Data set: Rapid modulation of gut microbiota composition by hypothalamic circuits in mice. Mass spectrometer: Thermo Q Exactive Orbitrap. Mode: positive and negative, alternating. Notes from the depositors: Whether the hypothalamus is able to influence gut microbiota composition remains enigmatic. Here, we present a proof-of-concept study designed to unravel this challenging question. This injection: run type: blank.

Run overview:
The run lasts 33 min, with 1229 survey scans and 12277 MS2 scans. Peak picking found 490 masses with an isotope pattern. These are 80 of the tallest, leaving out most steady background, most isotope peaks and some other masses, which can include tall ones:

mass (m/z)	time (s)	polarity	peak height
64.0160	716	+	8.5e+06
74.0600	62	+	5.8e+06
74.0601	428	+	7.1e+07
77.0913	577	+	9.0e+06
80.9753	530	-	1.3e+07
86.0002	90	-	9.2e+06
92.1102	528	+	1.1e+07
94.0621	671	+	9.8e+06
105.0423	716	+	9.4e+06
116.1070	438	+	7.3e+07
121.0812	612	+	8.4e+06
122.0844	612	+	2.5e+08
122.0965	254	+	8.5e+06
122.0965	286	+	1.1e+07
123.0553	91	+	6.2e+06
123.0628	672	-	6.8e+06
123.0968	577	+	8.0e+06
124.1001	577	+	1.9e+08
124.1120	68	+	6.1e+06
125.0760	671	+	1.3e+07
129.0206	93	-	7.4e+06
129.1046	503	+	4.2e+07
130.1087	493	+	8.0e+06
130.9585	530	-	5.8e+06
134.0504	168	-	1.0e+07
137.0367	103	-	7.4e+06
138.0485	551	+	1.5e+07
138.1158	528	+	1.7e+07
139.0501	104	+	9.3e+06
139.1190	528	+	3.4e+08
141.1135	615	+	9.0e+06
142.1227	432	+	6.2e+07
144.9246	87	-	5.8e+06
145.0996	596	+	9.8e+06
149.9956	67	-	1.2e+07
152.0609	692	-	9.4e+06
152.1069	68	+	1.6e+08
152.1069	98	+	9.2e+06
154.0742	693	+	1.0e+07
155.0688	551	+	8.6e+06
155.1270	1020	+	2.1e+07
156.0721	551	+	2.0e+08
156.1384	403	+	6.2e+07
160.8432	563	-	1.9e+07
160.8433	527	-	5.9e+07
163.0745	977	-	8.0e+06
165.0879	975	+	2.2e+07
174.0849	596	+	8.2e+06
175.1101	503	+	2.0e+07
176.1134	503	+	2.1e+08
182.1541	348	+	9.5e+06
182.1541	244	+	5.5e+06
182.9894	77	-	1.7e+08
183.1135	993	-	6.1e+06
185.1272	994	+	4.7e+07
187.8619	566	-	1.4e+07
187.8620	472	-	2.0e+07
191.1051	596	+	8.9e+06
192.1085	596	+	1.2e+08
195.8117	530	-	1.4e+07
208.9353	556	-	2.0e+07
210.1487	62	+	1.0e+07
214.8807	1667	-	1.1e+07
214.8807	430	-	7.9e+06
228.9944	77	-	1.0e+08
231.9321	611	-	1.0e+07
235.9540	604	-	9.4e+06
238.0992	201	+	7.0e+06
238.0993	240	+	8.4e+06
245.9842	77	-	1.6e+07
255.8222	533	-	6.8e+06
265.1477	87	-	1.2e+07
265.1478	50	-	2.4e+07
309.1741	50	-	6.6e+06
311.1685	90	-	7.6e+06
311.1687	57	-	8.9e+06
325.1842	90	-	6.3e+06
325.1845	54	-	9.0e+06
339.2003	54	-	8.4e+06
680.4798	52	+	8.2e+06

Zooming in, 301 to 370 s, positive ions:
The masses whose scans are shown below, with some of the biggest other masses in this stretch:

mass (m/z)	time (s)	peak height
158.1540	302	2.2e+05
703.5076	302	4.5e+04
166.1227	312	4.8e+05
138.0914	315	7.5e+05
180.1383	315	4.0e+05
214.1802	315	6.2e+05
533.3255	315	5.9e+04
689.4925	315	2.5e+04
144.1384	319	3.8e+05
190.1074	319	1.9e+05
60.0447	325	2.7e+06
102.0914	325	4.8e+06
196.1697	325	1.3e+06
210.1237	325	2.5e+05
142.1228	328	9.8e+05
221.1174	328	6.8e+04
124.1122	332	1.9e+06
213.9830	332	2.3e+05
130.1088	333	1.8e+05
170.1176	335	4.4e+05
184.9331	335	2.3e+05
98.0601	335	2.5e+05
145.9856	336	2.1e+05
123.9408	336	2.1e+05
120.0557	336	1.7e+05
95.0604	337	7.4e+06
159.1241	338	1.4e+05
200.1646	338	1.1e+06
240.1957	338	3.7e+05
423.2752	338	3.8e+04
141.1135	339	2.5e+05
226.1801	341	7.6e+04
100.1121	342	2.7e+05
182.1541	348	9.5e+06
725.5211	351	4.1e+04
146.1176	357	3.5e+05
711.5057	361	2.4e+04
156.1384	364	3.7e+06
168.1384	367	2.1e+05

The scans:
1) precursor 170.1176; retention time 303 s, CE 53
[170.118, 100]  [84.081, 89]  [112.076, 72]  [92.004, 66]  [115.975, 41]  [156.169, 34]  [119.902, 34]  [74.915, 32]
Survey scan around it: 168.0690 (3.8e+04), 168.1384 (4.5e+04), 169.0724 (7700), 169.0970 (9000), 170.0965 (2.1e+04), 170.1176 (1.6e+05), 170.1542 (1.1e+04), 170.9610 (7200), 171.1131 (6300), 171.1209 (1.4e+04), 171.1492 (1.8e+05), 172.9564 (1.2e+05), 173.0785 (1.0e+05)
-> Ion formula probably C9H16NO2+.

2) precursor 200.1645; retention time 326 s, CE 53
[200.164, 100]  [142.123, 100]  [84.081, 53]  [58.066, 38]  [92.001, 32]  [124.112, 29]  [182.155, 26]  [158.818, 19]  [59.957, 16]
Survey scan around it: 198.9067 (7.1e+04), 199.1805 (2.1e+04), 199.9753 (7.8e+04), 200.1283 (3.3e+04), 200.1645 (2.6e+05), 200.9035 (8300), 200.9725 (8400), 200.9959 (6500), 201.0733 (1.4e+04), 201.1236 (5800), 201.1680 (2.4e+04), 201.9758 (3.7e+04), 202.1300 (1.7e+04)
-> Ion formula probably C11H22NO2+. (p = 0.80).
Peak formulas, by exact mass:
  m/z 58.066 C3H8N+
  m/z 84.081 C5H10N+
  m/z 124.112 C8H14N+ (C3H8O2 lost)
  m/z 142.123 C8H16NO+ (C3H6O lost)
  m/z 182.155 C11H20NO+ (H2O lost)
  m/z 200.164 precursor
Structure candidates for C11H21NO2 [M+H]+, most likely first:
  1-[5-(2-hydroxypropyl)-1-methylpyrrolidin-2-yl]propan-2-one, CC(=O)CC1CCC(CC(C)O)N1C 14%
  other 86%

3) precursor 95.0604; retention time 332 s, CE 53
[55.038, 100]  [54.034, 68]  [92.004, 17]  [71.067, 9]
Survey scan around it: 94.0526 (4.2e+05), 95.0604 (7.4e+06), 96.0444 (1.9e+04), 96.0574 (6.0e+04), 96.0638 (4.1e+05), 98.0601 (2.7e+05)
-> Composition C5H7N2+; not identified further. Much of the strong signal is not assigned to this ion.

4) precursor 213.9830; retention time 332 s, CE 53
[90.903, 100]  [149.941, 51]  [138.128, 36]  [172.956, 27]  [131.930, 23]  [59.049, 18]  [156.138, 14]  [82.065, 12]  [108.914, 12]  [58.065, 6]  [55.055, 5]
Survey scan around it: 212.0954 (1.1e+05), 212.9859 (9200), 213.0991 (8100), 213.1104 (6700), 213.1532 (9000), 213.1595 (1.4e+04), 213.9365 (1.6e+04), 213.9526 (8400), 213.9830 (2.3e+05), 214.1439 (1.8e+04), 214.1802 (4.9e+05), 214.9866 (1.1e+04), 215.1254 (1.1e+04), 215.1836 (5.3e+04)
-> Reads as inorganic or metal-containing ion. (p = 0.80) The spectrum may be mixed.

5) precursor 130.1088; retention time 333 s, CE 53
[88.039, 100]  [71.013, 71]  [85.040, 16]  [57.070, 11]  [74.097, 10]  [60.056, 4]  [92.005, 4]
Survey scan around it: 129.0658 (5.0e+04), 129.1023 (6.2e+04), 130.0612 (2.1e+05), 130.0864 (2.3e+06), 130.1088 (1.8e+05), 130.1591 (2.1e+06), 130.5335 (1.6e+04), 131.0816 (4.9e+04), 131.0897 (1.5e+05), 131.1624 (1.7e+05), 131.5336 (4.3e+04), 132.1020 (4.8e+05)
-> Likely formula C4H11N5 ([M+H]+, ion C4H12N5+). Much of the strong signal is not assigned to this ion. The spectrum may be mixed.

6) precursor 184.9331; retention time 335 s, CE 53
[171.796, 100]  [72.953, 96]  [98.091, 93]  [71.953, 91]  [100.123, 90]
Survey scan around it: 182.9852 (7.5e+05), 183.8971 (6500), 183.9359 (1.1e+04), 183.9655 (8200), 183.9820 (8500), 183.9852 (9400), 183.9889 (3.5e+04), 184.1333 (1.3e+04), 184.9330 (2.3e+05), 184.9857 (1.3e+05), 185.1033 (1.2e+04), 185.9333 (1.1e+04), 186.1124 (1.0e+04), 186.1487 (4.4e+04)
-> Reads as inorganic or metal-containing ion. (p = 0.65)

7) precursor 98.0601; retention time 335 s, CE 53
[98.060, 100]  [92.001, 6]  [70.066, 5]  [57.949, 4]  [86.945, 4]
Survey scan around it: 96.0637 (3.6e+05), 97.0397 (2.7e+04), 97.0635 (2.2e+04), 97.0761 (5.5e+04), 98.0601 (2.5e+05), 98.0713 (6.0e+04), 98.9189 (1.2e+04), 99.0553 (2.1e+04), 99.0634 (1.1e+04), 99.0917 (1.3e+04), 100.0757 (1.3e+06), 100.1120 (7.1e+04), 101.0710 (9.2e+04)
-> Composition C5H8NO+; not identified further. This scan alone may not settle the call.

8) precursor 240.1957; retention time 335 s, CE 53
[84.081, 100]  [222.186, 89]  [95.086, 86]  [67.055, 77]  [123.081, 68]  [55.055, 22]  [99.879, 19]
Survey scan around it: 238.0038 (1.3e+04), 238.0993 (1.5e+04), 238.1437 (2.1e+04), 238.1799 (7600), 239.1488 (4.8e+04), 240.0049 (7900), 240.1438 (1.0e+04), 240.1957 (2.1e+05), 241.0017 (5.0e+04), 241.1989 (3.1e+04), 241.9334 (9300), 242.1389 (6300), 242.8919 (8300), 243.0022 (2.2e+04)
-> Likely formula C14H25NO2 ([M+H]+, ion C14H26NO2+). (p = 0.73).
Peak formulas, by exact mass:
  m/z 55.055 C4H7+
  m/z 67.055 C5H7+
  m/z 84.081 C5H10N+
  m/z 95.086 C7H11+
  m/z 123.081 C8H11O+
  m/z 222.186 C14H24NO+ (H2O lost)

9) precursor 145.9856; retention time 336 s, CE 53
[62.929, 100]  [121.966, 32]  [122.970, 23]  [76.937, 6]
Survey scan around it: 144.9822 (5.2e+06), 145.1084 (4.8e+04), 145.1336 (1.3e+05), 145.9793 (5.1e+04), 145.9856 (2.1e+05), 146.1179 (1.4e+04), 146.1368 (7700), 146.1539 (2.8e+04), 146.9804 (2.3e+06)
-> Reads as inorganic or metal-containing ion. (p = 0.80)

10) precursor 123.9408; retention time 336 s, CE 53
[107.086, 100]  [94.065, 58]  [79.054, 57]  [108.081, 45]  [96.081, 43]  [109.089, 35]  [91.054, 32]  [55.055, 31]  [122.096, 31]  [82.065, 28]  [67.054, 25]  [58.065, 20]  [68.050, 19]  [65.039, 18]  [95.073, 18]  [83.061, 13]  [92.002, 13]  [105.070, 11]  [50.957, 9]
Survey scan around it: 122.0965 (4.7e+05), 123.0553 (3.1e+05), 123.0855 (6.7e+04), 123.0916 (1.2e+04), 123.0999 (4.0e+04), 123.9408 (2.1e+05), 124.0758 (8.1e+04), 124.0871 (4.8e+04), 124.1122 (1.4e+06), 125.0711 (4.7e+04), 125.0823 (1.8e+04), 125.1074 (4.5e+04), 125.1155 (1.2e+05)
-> No confident match or formula. The spectrum may be mixed.

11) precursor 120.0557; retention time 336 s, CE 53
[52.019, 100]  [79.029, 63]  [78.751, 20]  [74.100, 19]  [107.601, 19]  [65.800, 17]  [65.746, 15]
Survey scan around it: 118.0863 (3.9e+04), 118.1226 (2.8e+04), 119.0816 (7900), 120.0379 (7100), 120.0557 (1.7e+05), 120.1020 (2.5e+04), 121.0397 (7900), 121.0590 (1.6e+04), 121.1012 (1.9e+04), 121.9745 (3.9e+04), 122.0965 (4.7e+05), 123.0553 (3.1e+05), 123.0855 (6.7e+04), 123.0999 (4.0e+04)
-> Composition C6H6N3+; not identified further. (p = 0.97).
Peak formulas, by exact mass:
  m/z 52.019 C3H2N+ (C3H4N2 lost)
  m/z 79.029 C4H3N2+ (C2H3N lost)

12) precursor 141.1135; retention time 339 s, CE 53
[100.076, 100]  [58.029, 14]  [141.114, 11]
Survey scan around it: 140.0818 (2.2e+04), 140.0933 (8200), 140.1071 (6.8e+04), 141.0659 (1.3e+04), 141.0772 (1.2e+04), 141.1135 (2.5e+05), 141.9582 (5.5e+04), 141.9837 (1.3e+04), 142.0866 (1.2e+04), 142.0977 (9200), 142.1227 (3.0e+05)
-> Ion formula probably C6H13N4+.

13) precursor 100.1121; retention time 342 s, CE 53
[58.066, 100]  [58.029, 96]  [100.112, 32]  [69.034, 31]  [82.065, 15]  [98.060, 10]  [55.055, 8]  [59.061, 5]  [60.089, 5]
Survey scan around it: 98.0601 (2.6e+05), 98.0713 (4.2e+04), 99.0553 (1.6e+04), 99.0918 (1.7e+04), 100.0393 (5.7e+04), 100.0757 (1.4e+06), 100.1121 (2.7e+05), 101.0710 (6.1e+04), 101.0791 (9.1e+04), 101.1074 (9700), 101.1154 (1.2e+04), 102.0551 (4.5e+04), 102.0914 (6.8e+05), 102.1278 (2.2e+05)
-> Ion formula probably C6H14N+. This spectrum alone may not be enough to confirm it. The spectrum may be mixed.

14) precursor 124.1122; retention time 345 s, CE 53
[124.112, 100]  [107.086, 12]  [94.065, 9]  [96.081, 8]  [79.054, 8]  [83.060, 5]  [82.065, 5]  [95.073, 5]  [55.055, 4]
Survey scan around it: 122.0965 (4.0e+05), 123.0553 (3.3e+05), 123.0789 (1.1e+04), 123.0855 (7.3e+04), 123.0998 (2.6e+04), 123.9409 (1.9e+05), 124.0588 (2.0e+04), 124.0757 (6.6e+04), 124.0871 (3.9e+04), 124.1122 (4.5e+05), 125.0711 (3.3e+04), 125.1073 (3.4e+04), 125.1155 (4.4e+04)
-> Composition C8H14N+; not identified further. (p = 0.97).
Peak formulas, by exact mass:
  m/z 55.055 C4H7+ (C4H7N lost)
  m/z 79.054 C6H7+ (C2H7N lost)
  m/z 82.065 C5H8N+ (C3H6 lost)
  m/z 94.065 C6H8N+ (C2H6 lost)
  m/z 96.081 C6H10N+ (C2H4 lost)
  m/z 107.086 C8H11+ (NH3 lost)
  m/z 124.112 precursor

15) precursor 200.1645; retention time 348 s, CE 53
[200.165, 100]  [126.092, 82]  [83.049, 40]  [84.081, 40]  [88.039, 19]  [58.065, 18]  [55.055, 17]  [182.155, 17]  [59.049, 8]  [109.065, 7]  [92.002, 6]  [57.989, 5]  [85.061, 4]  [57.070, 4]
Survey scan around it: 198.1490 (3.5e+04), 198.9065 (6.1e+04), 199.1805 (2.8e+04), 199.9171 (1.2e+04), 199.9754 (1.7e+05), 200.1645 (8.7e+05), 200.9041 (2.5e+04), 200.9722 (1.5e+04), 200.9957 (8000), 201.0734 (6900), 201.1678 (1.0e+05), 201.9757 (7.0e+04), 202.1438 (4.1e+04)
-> Composition C11H22NO2+; not identified further. (p = 0.90).
Peak formulas, by exact mass:
  m/z 55.055 C4H7+
  m/z 57.070 C4H9+
  m/z 58.065 C3H8N+
  m/z 59.049 C3H7O+
  m/z 83.049 C5H7O+
  m/z 84.081 C5H10N+
  m/z 88.039 C3H6NO2+
  m/z 109.065 C7H9O+
  m/z 126.092 C7H12NO+ (C4H10O lost)
  m/z 182.155 C11H20NO+ (H2O lost)
  m/z 200.165 precursor

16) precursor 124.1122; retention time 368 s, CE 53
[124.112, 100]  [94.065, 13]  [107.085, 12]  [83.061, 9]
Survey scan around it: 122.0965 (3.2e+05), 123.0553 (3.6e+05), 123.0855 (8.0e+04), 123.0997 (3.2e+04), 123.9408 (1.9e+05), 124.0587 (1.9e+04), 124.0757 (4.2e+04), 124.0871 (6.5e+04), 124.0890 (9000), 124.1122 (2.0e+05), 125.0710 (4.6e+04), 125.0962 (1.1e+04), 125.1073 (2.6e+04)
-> Composition C8H14N+; not identified further. (p = 0.94).
Peak formulas, by exact mass:
  m/z 94.065 C6H8N+ (C2H6 lost)
  m/z 107.085 C8H11+ (NH3 lost)
  m/z 124.112 precursor

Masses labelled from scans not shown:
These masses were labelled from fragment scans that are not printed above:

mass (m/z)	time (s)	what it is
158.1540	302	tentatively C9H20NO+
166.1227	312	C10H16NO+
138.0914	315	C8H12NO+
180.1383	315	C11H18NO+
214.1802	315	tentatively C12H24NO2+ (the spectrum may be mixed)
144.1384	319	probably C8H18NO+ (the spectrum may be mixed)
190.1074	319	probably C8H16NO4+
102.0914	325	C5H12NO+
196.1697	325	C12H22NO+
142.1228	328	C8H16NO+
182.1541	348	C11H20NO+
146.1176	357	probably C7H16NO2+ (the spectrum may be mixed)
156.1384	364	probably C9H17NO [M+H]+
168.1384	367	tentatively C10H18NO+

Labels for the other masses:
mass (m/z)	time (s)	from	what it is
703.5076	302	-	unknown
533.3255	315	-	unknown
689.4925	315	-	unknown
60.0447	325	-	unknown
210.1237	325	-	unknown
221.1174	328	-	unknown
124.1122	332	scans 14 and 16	C8H14N+
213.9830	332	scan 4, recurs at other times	probably an inorganic or metal-containing ion (perhaps background, or a peak's tail)
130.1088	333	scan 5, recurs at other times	probably C4H11N5 [M+H]+ (the spectrum may be mixed) (perhaps background, or a peak's tail)
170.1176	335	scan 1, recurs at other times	tentatively C9H16NO2+ (perhaps background, or a peak's tail)
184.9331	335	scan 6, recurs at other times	probably an inorganic or metal-containing ion (perhaps background, or a peak's tail)
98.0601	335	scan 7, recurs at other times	probably C5H8NO+ (perhaps background, or a peak's tail)
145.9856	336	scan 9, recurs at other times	probably an inorganic or metal-containing ion (perhaps background, or a peak's tail)
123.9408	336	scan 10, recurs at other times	unknown (perhaps background, or a peak's tail)
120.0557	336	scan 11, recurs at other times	C6H6N3+ (perhaps background, or a peak's tail)
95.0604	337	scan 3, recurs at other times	probably C5H7N2+ (the spectrum may be mixed) (perhaps background, or a peak's tail)
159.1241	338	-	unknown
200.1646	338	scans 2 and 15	tentatively C11H22NO2+
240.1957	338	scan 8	probably C14H25NO2 [M+H]+
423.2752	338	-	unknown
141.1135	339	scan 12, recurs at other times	tentatively C6H13N4+ (perhaps background, or a peak's tail)
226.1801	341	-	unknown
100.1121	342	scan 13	tentatively C6H14N+ (the spectrum may be mixed)
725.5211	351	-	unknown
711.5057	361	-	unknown